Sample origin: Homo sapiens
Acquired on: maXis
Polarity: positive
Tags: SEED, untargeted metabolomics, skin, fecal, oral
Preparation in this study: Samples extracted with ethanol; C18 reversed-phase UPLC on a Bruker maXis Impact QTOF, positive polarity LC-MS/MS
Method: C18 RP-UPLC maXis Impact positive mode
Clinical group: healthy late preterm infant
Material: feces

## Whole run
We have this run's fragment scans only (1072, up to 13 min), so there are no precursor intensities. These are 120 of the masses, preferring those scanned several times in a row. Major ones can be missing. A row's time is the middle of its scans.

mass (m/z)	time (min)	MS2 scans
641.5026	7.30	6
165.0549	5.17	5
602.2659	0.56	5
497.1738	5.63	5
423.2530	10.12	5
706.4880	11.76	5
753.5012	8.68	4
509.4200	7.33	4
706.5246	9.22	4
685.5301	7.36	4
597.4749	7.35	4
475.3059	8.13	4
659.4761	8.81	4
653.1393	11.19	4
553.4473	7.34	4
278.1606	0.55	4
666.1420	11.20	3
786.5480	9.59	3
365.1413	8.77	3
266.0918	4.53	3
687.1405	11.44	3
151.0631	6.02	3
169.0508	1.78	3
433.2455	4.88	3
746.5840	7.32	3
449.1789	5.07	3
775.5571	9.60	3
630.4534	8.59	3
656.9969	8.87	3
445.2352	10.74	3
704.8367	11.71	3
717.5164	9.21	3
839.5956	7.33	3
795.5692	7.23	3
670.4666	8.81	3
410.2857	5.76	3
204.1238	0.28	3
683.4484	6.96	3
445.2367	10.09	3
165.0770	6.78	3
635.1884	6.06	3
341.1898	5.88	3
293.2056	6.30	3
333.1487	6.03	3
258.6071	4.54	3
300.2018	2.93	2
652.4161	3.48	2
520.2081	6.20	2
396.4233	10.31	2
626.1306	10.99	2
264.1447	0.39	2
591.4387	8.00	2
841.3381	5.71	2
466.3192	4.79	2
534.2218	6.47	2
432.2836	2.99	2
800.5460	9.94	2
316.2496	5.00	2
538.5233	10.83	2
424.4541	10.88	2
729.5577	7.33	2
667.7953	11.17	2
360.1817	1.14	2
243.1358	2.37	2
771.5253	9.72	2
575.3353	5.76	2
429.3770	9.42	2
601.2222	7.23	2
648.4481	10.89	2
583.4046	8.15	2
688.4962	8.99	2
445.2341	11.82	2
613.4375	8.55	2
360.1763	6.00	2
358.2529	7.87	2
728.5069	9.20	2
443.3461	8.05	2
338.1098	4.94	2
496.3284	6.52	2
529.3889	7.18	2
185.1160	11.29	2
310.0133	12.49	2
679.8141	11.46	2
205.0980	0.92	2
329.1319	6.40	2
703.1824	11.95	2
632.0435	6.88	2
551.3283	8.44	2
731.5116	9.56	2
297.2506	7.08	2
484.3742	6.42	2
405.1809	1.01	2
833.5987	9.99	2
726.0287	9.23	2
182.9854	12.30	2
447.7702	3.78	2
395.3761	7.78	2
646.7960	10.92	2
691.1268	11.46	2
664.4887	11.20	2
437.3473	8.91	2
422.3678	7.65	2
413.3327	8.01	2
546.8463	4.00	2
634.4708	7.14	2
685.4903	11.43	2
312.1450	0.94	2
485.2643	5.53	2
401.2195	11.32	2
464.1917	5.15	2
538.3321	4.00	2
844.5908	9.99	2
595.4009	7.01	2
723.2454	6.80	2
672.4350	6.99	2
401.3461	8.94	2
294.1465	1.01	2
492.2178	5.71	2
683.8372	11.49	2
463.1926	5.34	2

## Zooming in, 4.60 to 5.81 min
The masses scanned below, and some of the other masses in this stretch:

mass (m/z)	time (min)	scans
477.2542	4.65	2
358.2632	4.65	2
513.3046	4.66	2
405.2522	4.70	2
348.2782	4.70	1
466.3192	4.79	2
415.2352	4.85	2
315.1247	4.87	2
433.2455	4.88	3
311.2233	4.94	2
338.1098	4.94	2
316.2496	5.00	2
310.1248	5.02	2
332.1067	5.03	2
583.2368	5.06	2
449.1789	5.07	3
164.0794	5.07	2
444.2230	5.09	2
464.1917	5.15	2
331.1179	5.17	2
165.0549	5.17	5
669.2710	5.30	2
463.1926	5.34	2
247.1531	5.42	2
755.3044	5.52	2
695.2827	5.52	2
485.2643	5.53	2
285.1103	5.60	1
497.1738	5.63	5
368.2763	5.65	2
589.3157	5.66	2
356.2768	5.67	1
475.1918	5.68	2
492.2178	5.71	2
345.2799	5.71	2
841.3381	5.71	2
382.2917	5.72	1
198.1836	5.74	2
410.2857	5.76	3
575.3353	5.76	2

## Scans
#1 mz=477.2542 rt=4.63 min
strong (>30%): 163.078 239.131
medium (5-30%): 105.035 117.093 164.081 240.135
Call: The ion is C26H37O8+. (p = 0.99). Class: Benzene and substituted derivatives.
Peak formulas, by exact mass: 105.035: C7H5O+; 117.093: C6H13O2+; 163.078: C10H11O2+; 239.131: C13H19O4+

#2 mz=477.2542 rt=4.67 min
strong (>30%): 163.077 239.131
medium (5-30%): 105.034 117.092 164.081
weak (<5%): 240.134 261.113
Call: The ion is C26H37O8+. (p = 0.99). Class: Benzene and substituted derivatives.
Peak formulas, by exact mass: 105.034: C7H5O+; 117.092: C6H13O2+; 163.077: C10H11O2+; 239.131: C13H19O4+; 261.113: C15H17O4+

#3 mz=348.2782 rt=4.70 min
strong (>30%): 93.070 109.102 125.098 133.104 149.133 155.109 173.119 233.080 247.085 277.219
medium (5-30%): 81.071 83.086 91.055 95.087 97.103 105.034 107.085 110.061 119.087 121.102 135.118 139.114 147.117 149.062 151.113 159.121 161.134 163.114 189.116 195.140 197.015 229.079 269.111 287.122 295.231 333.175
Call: Best ion formula, uncertain: C18H38NO5+. (p = 0.84).
Peak formulas, by exact mass: 81.071: C6H9+; 83.086: C6H11+; 91.055: C7H7+; 93.070: C7H9+; 95.087: C7H11+; 97.103: C7H13+; 105.034: C7H5O+; 107.085: C8H11+; 109.102: C8H13+; 119.087: C9H11+; 121.102: C9H13+; 125.098: C8H13O+; 135.118: C10H15+; 139.114: C9H15O+; 147.117: C11H15+; 149.062: C9H9O2+; 149.133: C11H17+; 151.113: C10H15O+; 155.109: C9H15O2+; 161.134: C12H17+; 163.114: C11H15O+; 173.119: C9H17O3+; 277.219: C18H29O2+; 295.231: C18H31O3+ (loss of 2 H2O + NH3)

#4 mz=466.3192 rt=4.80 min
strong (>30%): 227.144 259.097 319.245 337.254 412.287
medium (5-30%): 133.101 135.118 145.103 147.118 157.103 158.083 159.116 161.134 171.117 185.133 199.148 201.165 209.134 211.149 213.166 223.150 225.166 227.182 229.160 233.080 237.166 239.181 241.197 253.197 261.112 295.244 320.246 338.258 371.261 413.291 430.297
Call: [M+H]+ of C26H43NO6. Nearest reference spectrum glycocholic acid, CC(CCC(=O)NCC(=O)O)C1CCC2C3C(O)CC4CC(O)CCC4(C)C3CC(O)C12C; the fit is partial, so an isomer is as likely. Could also be glycohyocholic acid (CC(CCC(=O)NCC(=O)O)C1CCC2C3C(O)C(O)C4CC(O)CCC4(C)C3CCC12C). Compound class: Lipids and lipid-like molecules > Steroids and steroid derivatives.
Peak formulas, by exact mass: 133.101: C10H13+; 135.118: C10H15+; 145.103: C11H13+; 147.118: C11H15+; 157.103: C12H13+; 158.083: C7H12NO3+; 161.134: C12H17+; 171.117: C13H15+; 185.133: C14H17+; 199.148: C15H19+; 201.165: C15H21+; 209.134: C16H17+; 211.149: C16H19+; 213.166: C16H21+; 223.150: C17H19+; 225.166: C17H21+; 227.144: C16H19O+; 227.182: C17H23+; 229.160: C16H21O+; 237.166: C18H21+; 239.181: C18H23+; 241.197: C18H25+; 319.245: C24H31+; 337.254: C24H33O+; 412.287: C26H38NO3+ (loss of 3 H2O)

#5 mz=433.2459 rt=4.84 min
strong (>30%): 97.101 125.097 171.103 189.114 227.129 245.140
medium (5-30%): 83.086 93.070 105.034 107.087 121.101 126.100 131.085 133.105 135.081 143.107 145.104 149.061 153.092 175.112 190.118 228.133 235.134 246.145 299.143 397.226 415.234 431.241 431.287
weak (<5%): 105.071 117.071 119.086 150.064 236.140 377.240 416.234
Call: Best ion formula, uncertain: C21H37O9+.
Peak formulas, by exact mass: 83.086: C6H11+; 93.070: C7H9+; 97.101: C7H13+; 105.034: C7H5O+; 105.071: C8H9+; 107.087: C8H11+; 117.071: C9H9+; 119.086: C9H11+; 121.101: C9H13+; 125.097: C8H13O+; 131.085: C10H11+; 135.081: C9H11O+; 143.107: C8H15O2+; 145.104: C11H13+; 149.061: C9H9O2+; 153.092: C9H13O2+; 171.103: C9H15O3+; 175.112: C12H15O+; 189.114: C9H17O4+; 227.129: C12H19O4+; 235.134: C14H19O3+; 245.140: C12H21O5+; 397.226: C21H33O7+ (loss of 2 H2O); 415.234: C21H35O8+ (loss of H2O)

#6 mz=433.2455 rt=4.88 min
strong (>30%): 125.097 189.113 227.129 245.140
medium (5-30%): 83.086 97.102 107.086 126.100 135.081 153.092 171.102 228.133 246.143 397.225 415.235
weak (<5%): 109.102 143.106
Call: Best ion formula, uncertain: C21H37O9+.
Peak formulas, by exact mass: 83.086: C6H11+; 97.102: C7H13+; 107.086: C8H11+; 109.102: C8H13+; 125.097: C8H13O+; 135.081: C9H11O+; 143.106: C8H15O2+; 153.092: C9H13O2+; 171.102: C9H15O3+; 189.113: C9H17O4+; 227.129: C12H19O4+; 245.140: C12H21O5+; 397.225: C21H33O7+ (loss of 2 H2O); 415.235: C21H35O8+ (loss of H2O)

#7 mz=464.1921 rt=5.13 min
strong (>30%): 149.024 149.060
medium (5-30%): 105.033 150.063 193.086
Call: C23H30NO9+; most likely C23H26O9 as [M+NH4]+. No structure assigned. (p = 0.99). Class: Benzene and substituted derivatives.
Candidates for C23H26O9 [M+NH4]+, with the chance of each: 23% O=C(OCCOCCOC(=O)c1ccccc1C(=O)OCCOCCO)c1ccccc1 (in silico); 77% none of these
Peak formulas, by exact mass: 105.033: C7H5O+; 149.024: C8H5O3+; 149.060: C9H9O2+; 193.086: C11H13O3+

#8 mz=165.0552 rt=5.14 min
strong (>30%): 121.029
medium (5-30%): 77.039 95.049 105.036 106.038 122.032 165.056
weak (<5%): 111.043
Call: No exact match. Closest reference: 4-Allylpyrocatechol, C=CCc1ccc(O)c(O)c1 ([M+H]+ 151.0754), shifted by +13.9793 (+O -H2). Likely C9H8O3, observed as [M+H]+. The scaffold is a hypothesis.
Peak formulas, by exact mass: 95.049: C6H7O+ (loss of C3H2O2); 121.029: C7H5O2+ (loss of C2H4O); 165.056: C9H9O3+ precursor

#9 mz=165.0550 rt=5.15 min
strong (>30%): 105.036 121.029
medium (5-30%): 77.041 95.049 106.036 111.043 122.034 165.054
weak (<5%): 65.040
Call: The ion is C9H9O3+. (p = 0.99).
Peak formulas, by exact mass: 65.040: C5H5+; 95.049: C6H7O+ (loss of C3H2O2); 105.036: C7H5O+ (loss of C2H4O2); 111.043: C6H7O2+ (loss of C3H2O); 121.029: C7H5O2+ (loss of C2H4O); 165.054: C9H9O3+ precursor

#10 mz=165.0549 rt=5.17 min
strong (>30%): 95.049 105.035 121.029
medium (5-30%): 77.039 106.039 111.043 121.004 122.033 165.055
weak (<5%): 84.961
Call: The ion is C9H9O3+. (p = 0.99).
Peak formulas, by exact mass: 77.039: C6H5+ (loss of C3H4O3); 95.049: C6H7O+ (loss of C3H2O2); 105.035: C7H5O+ (loss of C2H4O2); 121.029: C7H5O2+ (loss of C2H4O); 165.055: C9H9O3+ precursor

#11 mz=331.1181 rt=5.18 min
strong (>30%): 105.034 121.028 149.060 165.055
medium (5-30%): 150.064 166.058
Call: C18H19O6+; most likely C18H18O6 as [M+H]+. No structure assigned. (p = 1.00). Class: Benzene and substituted derivatives.
Candidates for C18H18O6 [M+H]+, with the chance of each: 17% O=C(OCCOCCOC(=O)c1ccc(O)cc1)c1ccccc1 (in silico); 6% O=C(OCCOCCOC(=O)c1ccccc1O)c1ccccc1 (in silico); 77% none of these
Peak formulas, by exact mass: 105.034: C7H5O+; 121.028: C7H5O2+; 149.060: C9H9O2+; 165.055: C9H9O3+

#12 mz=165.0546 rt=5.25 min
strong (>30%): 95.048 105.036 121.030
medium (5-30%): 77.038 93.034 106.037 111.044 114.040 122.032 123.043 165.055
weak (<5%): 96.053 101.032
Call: The ion is C9H9O3+. (p = 1.00).
Peak formulas, by exact mass: 77.038: C6H5+ (loss of C3H4O3); 93.034: C6H5O+ (loss of C3H4O2); 105.036: C7H5O+ (loss of C2H4O2); 111.044: C6H7O2+ (loss of C3H2O); 121.030: C7H5O2+ (loss of C2H4O); 165.055: C9H9O3+ precursor

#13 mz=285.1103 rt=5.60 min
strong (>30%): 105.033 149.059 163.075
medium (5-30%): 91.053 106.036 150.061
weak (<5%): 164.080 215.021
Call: No confident formula. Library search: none.

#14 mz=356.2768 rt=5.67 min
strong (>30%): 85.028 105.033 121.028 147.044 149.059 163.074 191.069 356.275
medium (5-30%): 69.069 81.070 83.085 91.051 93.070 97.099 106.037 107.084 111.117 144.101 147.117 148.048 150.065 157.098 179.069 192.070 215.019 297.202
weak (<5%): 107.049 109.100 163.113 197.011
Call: Losses from the precursor: C3H9N to 297.202. By mass alone: 111.117 C8H15+, 83.085 C6H11+, 69.069 C5H9+. No confident formula. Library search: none.

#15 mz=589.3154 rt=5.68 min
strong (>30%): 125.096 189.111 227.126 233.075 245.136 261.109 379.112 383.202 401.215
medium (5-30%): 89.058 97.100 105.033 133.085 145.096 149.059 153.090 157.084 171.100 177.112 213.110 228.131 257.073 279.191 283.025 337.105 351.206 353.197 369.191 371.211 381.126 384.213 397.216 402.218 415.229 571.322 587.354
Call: No confident formula. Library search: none.

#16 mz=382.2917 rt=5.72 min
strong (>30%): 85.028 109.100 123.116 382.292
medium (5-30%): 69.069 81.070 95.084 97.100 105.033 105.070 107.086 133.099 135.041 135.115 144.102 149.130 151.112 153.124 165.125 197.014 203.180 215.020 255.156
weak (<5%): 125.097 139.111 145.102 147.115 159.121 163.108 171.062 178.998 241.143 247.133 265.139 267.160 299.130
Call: By mass alone: 163.108 C6H15N2O3+, 69.069 C5H9+. No confident formula. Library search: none.

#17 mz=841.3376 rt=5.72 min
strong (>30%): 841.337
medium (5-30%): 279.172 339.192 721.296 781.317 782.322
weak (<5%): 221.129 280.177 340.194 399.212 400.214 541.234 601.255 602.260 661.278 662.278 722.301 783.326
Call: Losses from the precursor: C2H4O2 to 781.317, C6H12O6 to 661.278. No confident formula. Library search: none.

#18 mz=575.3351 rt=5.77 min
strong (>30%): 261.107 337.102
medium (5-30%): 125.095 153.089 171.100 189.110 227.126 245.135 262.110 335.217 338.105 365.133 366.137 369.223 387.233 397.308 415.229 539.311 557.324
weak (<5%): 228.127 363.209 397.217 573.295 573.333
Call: Formula candidates: C29H48N2NaO8+, score 0.41. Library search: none.

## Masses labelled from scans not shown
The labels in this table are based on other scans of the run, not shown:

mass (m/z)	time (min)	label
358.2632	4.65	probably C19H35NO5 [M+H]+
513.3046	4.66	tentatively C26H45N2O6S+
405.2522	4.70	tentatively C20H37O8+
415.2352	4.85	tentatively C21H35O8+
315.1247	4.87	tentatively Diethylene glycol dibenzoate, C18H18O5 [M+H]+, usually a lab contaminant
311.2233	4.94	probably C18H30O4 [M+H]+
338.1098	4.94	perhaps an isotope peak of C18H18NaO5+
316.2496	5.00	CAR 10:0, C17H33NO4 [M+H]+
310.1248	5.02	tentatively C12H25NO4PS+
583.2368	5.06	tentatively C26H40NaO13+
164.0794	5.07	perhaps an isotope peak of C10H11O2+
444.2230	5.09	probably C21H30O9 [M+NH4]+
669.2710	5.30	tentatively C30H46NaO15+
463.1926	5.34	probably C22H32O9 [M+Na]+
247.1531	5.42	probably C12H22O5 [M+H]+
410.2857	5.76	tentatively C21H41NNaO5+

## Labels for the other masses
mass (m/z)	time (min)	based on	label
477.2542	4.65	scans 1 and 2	C26H37O8+
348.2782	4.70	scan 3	tentatively C18H38NO5+
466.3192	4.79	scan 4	tentatively glycocholic acid or an isomer, C26H43NO6 [M+H]+
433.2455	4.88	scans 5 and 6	tentatively C21H37O9+
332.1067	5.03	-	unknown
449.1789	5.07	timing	probably [M+Na]+ of the molecule that gives 444.2230 (C21H30O9)
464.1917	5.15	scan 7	probably C23H26O9 [M+NH4]+
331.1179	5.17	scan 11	probably C18H18O6 [M+H]+
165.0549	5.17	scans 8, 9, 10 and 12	probably C9H8O3 [M+H]+
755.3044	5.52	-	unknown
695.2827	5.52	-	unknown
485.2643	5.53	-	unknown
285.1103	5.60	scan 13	unknown
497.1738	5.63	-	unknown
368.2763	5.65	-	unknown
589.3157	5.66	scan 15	unknown
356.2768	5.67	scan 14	unknown
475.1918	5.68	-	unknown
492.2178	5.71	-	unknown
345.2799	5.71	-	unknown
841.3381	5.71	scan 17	unknown
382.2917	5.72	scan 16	unknown
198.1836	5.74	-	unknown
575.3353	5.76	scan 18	unknown

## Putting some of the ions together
- At 5.09 min, 2 masses probably come from one molecule, C21H30O9: 444.2230 [M+NH4]+ and 449.1789 [M+Na]+.